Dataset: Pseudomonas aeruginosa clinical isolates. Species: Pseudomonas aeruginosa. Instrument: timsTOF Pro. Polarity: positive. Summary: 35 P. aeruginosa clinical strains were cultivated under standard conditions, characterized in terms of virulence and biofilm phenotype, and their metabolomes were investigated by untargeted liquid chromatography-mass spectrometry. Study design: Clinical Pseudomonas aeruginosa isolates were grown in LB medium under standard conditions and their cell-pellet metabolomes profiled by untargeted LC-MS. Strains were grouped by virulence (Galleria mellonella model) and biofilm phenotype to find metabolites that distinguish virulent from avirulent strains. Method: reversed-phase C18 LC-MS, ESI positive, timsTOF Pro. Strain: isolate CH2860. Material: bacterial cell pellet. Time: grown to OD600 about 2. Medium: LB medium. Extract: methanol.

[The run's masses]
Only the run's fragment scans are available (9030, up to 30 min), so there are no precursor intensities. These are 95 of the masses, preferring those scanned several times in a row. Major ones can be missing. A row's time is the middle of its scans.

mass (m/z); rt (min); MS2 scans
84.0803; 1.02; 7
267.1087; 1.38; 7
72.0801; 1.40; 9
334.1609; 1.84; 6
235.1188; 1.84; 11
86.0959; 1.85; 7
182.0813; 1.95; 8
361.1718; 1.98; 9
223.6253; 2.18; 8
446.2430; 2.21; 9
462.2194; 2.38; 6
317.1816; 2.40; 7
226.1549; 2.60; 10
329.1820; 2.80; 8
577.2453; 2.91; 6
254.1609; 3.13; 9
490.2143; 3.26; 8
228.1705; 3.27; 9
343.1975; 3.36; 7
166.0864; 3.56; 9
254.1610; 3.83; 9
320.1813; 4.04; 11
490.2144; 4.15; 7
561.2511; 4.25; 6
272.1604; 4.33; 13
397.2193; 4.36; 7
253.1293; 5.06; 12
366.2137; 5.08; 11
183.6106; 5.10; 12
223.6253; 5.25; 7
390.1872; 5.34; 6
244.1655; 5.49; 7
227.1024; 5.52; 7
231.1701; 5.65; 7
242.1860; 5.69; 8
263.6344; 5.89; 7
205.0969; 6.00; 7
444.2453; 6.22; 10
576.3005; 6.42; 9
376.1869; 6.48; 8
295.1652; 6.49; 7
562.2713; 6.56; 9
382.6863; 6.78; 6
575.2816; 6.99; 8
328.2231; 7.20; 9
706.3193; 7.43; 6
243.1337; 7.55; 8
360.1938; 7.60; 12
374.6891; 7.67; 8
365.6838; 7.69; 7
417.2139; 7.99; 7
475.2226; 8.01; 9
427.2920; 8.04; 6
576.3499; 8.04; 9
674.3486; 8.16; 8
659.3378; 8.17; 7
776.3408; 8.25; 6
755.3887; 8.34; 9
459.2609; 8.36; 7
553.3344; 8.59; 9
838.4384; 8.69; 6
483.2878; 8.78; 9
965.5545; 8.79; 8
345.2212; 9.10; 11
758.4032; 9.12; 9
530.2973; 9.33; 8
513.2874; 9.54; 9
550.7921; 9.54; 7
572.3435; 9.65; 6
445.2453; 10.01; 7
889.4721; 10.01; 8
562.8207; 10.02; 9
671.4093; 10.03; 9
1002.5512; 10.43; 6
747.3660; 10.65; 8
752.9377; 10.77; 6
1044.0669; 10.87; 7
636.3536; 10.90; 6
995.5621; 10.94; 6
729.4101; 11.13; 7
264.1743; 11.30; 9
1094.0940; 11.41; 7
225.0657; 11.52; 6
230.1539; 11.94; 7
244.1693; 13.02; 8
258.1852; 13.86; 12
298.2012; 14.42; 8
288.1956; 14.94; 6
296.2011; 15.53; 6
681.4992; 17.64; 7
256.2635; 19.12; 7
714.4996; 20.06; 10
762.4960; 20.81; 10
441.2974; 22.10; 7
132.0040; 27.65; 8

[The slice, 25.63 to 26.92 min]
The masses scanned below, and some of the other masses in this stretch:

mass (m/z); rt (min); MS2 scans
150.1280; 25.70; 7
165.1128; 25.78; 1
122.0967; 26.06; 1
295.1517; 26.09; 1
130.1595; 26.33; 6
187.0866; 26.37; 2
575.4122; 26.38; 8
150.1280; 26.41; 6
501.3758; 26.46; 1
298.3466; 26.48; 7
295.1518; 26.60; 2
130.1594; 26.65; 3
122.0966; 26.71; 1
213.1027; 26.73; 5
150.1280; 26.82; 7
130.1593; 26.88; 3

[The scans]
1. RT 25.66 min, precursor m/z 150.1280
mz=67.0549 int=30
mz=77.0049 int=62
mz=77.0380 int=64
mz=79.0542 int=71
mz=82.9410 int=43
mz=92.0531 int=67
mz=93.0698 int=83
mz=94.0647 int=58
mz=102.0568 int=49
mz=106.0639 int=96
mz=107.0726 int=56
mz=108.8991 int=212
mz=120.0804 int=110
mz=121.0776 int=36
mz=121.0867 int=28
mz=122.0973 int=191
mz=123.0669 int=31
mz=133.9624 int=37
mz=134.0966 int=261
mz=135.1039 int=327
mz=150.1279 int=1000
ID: The ion is C10H16N+.
Fragment ions: 67.0549 = C5H7+; 77.0380 = C6H5+; 79.0542 = C6H7+; 93.0698 = C7H9+; 94.0647 = C6H8N+; 107.0726 = C7H9N+•; 120.0804 = C8H10N+; 122.0973 = C8H12N+; 134.0966 = C9H12N+; 135.1039 = C9H13N+•; 150.1279 = C10H16N+ precursor

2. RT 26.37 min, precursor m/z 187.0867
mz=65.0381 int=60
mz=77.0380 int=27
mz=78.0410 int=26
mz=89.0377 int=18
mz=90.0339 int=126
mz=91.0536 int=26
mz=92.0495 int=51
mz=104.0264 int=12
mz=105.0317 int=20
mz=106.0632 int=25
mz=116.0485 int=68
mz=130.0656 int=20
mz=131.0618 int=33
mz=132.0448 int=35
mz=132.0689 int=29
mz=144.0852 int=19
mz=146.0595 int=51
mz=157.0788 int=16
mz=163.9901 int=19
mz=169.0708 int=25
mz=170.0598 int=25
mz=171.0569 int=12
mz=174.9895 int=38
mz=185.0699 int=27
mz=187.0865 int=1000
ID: The ion is C11H11N2O+.
Fragment ions: 65.0381 = C5H5+; 77.0380 = C6H5+; 89.0377 = C7H5+; 90.0339 = C6H4N+; 91.0536 = C7H7+; 92.0495 = C6H6N+; 130.0656 = C9H8N+; 132.0448 = C8H6NO+; 132.0689 = C8H8N2+•; 146.0595 = C9H8NO+; 170.0598 = C11H8NO+; 187.0865 = C11H11N2O+ precursor

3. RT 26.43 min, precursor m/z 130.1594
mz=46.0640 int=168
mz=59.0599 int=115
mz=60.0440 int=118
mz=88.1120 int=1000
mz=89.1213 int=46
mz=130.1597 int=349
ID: The ion is C8H20N+. Likely class: Organonitrogen compounds.
Fragment ions: 88.1120 = C5H14N+; 130.1597 = C8H20N+ precursor

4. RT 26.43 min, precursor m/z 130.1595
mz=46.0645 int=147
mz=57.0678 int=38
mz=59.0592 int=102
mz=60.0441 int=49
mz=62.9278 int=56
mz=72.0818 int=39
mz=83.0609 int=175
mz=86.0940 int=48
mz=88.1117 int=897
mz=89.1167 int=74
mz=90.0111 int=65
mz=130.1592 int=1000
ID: The ion is C8H20N+. Likely class: Organonitrogen compounds.
Fragment ions: 46.0645 = C2H8N+; 72.0818 = C4H10N+; 88.1117 = C5H14N+; 130.1592 = C8H20N+ precursor

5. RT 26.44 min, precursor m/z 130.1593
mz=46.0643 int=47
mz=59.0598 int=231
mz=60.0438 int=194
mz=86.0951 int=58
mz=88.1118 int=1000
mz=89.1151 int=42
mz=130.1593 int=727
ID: The ion is C8H20N+. Likely class: Organonitrogen compounds.
Fragment ions: 46.0643 = C2H8N+; 88.1118 = C5H14N+; 130.1593 = C8H20N+ precursor

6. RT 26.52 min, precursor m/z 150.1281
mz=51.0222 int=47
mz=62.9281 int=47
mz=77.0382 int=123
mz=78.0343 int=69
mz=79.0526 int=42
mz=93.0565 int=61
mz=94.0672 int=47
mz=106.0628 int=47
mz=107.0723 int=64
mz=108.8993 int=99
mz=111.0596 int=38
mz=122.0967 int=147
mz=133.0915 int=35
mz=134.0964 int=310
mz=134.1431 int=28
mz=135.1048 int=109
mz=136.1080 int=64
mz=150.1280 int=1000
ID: The ion is C10H16N+.
Fragment ions: 51.0222 = C4H3+; 77.0382 = C6H5+; 78.0343 = C5H4N+; 93.0565 = C6H7N+•; 107.0723 = C7H9N+•; 122.0967 = C8H12N+; 134.0964 = C9H12N+; 135.1048 = C9H13N+•; 150.1280 = C10H16N+ precursor

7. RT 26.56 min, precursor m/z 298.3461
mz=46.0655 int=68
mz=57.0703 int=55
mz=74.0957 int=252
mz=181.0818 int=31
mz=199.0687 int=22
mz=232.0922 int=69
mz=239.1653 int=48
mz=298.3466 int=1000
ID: The ion is C20H44N+. Likely class: Organonitrogen compounds.
Fragment ions: 46.0655 = C2H8N+; 57.0703 = C4H9+; 74.0957 = C4H12N+; 298.3466 = C20H44N+ precursor

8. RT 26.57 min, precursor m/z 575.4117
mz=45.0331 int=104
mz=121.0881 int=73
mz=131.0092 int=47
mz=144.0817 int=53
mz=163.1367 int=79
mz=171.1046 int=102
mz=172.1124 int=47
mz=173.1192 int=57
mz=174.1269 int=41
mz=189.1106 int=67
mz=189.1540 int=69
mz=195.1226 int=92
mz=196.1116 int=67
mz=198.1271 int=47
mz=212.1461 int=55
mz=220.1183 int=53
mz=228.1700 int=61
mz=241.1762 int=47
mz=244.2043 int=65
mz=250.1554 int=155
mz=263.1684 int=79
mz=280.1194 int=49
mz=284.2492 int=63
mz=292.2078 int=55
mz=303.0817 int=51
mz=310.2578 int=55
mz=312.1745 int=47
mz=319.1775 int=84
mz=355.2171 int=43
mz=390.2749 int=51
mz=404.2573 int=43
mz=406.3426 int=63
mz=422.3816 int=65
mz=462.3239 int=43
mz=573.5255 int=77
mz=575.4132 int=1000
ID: Small ions: 172.1124 C12H14N+, 144.0817 C10H10N+, 45.0331 C2H5O+. No confident formula. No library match.

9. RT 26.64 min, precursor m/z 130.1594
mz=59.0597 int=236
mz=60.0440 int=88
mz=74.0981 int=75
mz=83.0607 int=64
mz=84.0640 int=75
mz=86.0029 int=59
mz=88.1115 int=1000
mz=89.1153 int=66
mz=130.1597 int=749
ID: The ion is C8H20N+. Likely class: Organonitrogen compounds.
Fragment ions: 88.1115 = C5H14N+; 130.1597 = C8H20N+ precursor

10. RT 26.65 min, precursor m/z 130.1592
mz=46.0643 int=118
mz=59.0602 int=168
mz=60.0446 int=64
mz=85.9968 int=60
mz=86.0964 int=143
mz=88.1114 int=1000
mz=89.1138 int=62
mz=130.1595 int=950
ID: The ion is C8H20N+. Likely class: Organonitrogen compounds.
Fragment ions: 46.0643 = C2H8N+; 86.0964 = C5H12N+; 88.1114 = C5H14N+; 130.1595 = C8H20N+ precursor

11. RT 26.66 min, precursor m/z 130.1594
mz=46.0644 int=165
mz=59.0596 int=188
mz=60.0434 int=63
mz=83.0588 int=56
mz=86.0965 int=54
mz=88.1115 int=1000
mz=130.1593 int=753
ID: The ion is C8H20N+. Likely class: Organonitrogen compounds.
Fragment ions: 46.0644 = C2H8N+; 86.0965 = C5H12N+; 88.1115 = C5H14N+; 130.1593 = C8H20N+ precursor

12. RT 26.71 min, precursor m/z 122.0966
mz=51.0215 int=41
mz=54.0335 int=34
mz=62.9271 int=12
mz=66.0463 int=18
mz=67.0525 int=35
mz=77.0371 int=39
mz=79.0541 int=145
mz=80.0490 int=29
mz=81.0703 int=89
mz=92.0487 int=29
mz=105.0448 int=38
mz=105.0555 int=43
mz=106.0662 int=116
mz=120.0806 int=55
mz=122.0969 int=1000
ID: The ion is C8H12N+. Likely class: Pyridines and derivatives.
Fragment ions: 54.0335 = C3H4N+; 79.0541 = C6H7+; 80.0490 = C5H6N+; 81.0703 = C6H9+; 92.0487 = C6H6N+; 106.0662 = C7H8N+; 122.0969 = C8H12N+ precursor

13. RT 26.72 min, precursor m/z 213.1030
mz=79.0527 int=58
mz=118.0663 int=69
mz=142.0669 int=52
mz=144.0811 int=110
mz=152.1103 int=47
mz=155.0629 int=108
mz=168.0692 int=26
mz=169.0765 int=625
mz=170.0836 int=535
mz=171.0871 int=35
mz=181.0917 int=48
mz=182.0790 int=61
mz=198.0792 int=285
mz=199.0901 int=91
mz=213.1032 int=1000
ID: Neutral formula C13H12N2O ([M+H]+); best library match Harmine, SMILES COc1ccc2c(c1)[nH]c1c(C)nccc12. Stereochemistry is not determined. Class: Alkaloids and derivatives / Harmala alkaloids.
Fragment ions: 144.0811 = C10H10N+; 169.0765 = C11H9N2+; 170.0836 = C11H10N2+•; 198.0792 = C12H10N2O+•; 213.1032 = C13H13N2O+ precursor

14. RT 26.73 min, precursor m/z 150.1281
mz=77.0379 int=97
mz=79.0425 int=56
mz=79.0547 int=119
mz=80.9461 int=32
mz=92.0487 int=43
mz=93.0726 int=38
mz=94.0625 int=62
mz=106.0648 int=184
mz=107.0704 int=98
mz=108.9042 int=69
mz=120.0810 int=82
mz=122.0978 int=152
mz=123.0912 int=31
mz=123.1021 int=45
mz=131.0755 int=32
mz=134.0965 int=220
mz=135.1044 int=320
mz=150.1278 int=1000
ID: The ion is C10H16N+.
Fragment ions: 77.0379 = C6H5+; 79.0425 = C5H5N+•; 79.0547 = C6H7+; 92.0487 = C6H6N+; 106.0648 = C7H8N+; 120.0810 = C8H10N+; 134.0965 = C9H12N+; 135.1044 = C9H13N+•; 150.1278 = C10H16N+ precursor

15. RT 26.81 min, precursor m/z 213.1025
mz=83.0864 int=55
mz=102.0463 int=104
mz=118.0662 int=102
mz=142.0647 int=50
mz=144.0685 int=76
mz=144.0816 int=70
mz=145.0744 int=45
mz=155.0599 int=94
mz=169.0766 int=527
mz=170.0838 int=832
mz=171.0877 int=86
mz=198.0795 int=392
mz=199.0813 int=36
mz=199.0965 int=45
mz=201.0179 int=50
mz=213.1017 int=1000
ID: Putatively Harmine (C13H12N2O, [M+H]+): COc1ccc2c(c1)[nH]c1c(C)nccc12. (Alkaloids and derivatives / Harmala alkaloids).
Fragment ions: 142.0647 = C10H8N+; 144.0816 = C10H10N+; 155.0599 = C10H7N2+; 169.0766 = C11H9N2+; 170.0838 = C11H10N2+•; 198.0795 = C12H10N2O+•; 213.1017 = C13H13N2O+ precursor

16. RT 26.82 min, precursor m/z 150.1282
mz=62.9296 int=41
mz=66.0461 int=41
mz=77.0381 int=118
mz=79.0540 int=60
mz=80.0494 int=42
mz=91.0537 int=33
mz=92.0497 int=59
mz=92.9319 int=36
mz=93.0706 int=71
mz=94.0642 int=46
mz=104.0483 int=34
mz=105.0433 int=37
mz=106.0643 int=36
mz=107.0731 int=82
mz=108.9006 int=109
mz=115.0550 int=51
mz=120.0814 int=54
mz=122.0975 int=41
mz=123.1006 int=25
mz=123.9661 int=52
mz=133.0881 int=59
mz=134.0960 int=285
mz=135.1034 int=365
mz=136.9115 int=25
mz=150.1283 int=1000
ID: The ion is C10H16N+.
Fragment ions: 77.0381 = C6H5+; 79.0540 = C6H7+; 80.0494 = C5H6N+; 91.0537 = C7H7+; 92.0497 = C6H6N+; 93.0706 = C7H9+; 106.0643 = C7H8N+; 107.0731 = C7H9N+•; 120.0814 = C8H10N+; 122.0975 = C8H12N+; 134.0960 = C9H12N+; 135.1034 = C9H13N+•; 150.1283 = C10H16N+ precursor

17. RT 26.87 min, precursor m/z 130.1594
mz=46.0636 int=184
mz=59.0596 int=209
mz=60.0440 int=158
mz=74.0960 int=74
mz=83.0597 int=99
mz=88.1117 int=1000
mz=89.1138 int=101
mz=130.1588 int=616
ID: The ion is C8H20N+. Likely class: Organonitrogen compounds.
Fragment ions: 74.0960 = C4H12N+; 88.1117 = C5H14N+; 130.1588 = C8H20N+ precursor

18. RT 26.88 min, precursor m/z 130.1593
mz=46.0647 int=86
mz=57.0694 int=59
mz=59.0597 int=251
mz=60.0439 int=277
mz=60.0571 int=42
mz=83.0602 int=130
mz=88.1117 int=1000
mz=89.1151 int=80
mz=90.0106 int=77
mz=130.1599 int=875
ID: The ion is C8H20N+. Likely class: Organonitrogen compounds.
Fragment ions: 46.0647 = C2H8N+; 57.0694 = C4H9+; 88.1117 = C5H14N+; 130.1599 = C8H20N+ precursor

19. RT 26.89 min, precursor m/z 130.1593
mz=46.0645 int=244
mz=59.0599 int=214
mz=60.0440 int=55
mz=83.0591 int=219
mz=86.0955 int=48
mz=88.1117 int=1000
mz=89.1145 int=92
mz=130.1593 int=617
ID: The ion is C8H20N+. Likely class: Organonitrogen compounds.
Fragment ions: 46.0645 = C2H8N+; 86.0955 = C5H12N+; 88.1117 = C5H14N+; 130.1593 = C8H20N+ precursor

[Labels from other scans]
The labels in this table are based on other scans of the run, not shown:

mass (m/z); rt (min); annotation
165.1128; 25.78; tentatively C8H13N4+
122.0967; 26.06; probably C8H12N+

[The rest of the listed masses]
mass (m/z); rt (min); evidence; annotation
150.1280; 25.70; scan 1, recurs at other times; C10H16N+ (perhaps background, or a peak's tail)
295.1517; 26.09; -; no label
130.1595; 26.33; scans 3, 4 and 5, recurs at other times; C8H20N+ (perhaps background, or a peak's tail)
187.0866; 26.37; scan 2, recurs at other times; C11H11N2O+ (perhaps background, or a peak's tail)
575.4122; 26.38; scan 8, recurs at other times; no label (perhaps background, or a peak's tail)
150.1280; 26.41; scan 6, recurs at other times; C10H16N+ (perhaps background, or a peak's tail)
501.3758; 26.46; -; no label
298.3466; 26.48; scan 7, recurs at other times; C20H44N+ (perhaps background, or a peak's tail)
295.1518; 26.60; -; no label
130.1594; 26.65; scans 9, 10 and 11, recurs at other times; C8H20N+ (perhaps background, or a peak's tail)
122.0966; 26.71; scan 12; C8H12N+
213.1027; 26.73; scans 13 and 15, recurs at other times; putatively Harmine, C13H12N2O [M+H]+ (perhaps background, or a peak's tail)
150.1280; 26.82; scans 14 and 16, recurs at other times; C10H16N+ (perhaps background, or a peak's tail)
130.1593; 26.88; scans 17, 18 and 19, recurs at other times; C8H20N+ (perhaps background, or a peak's tail)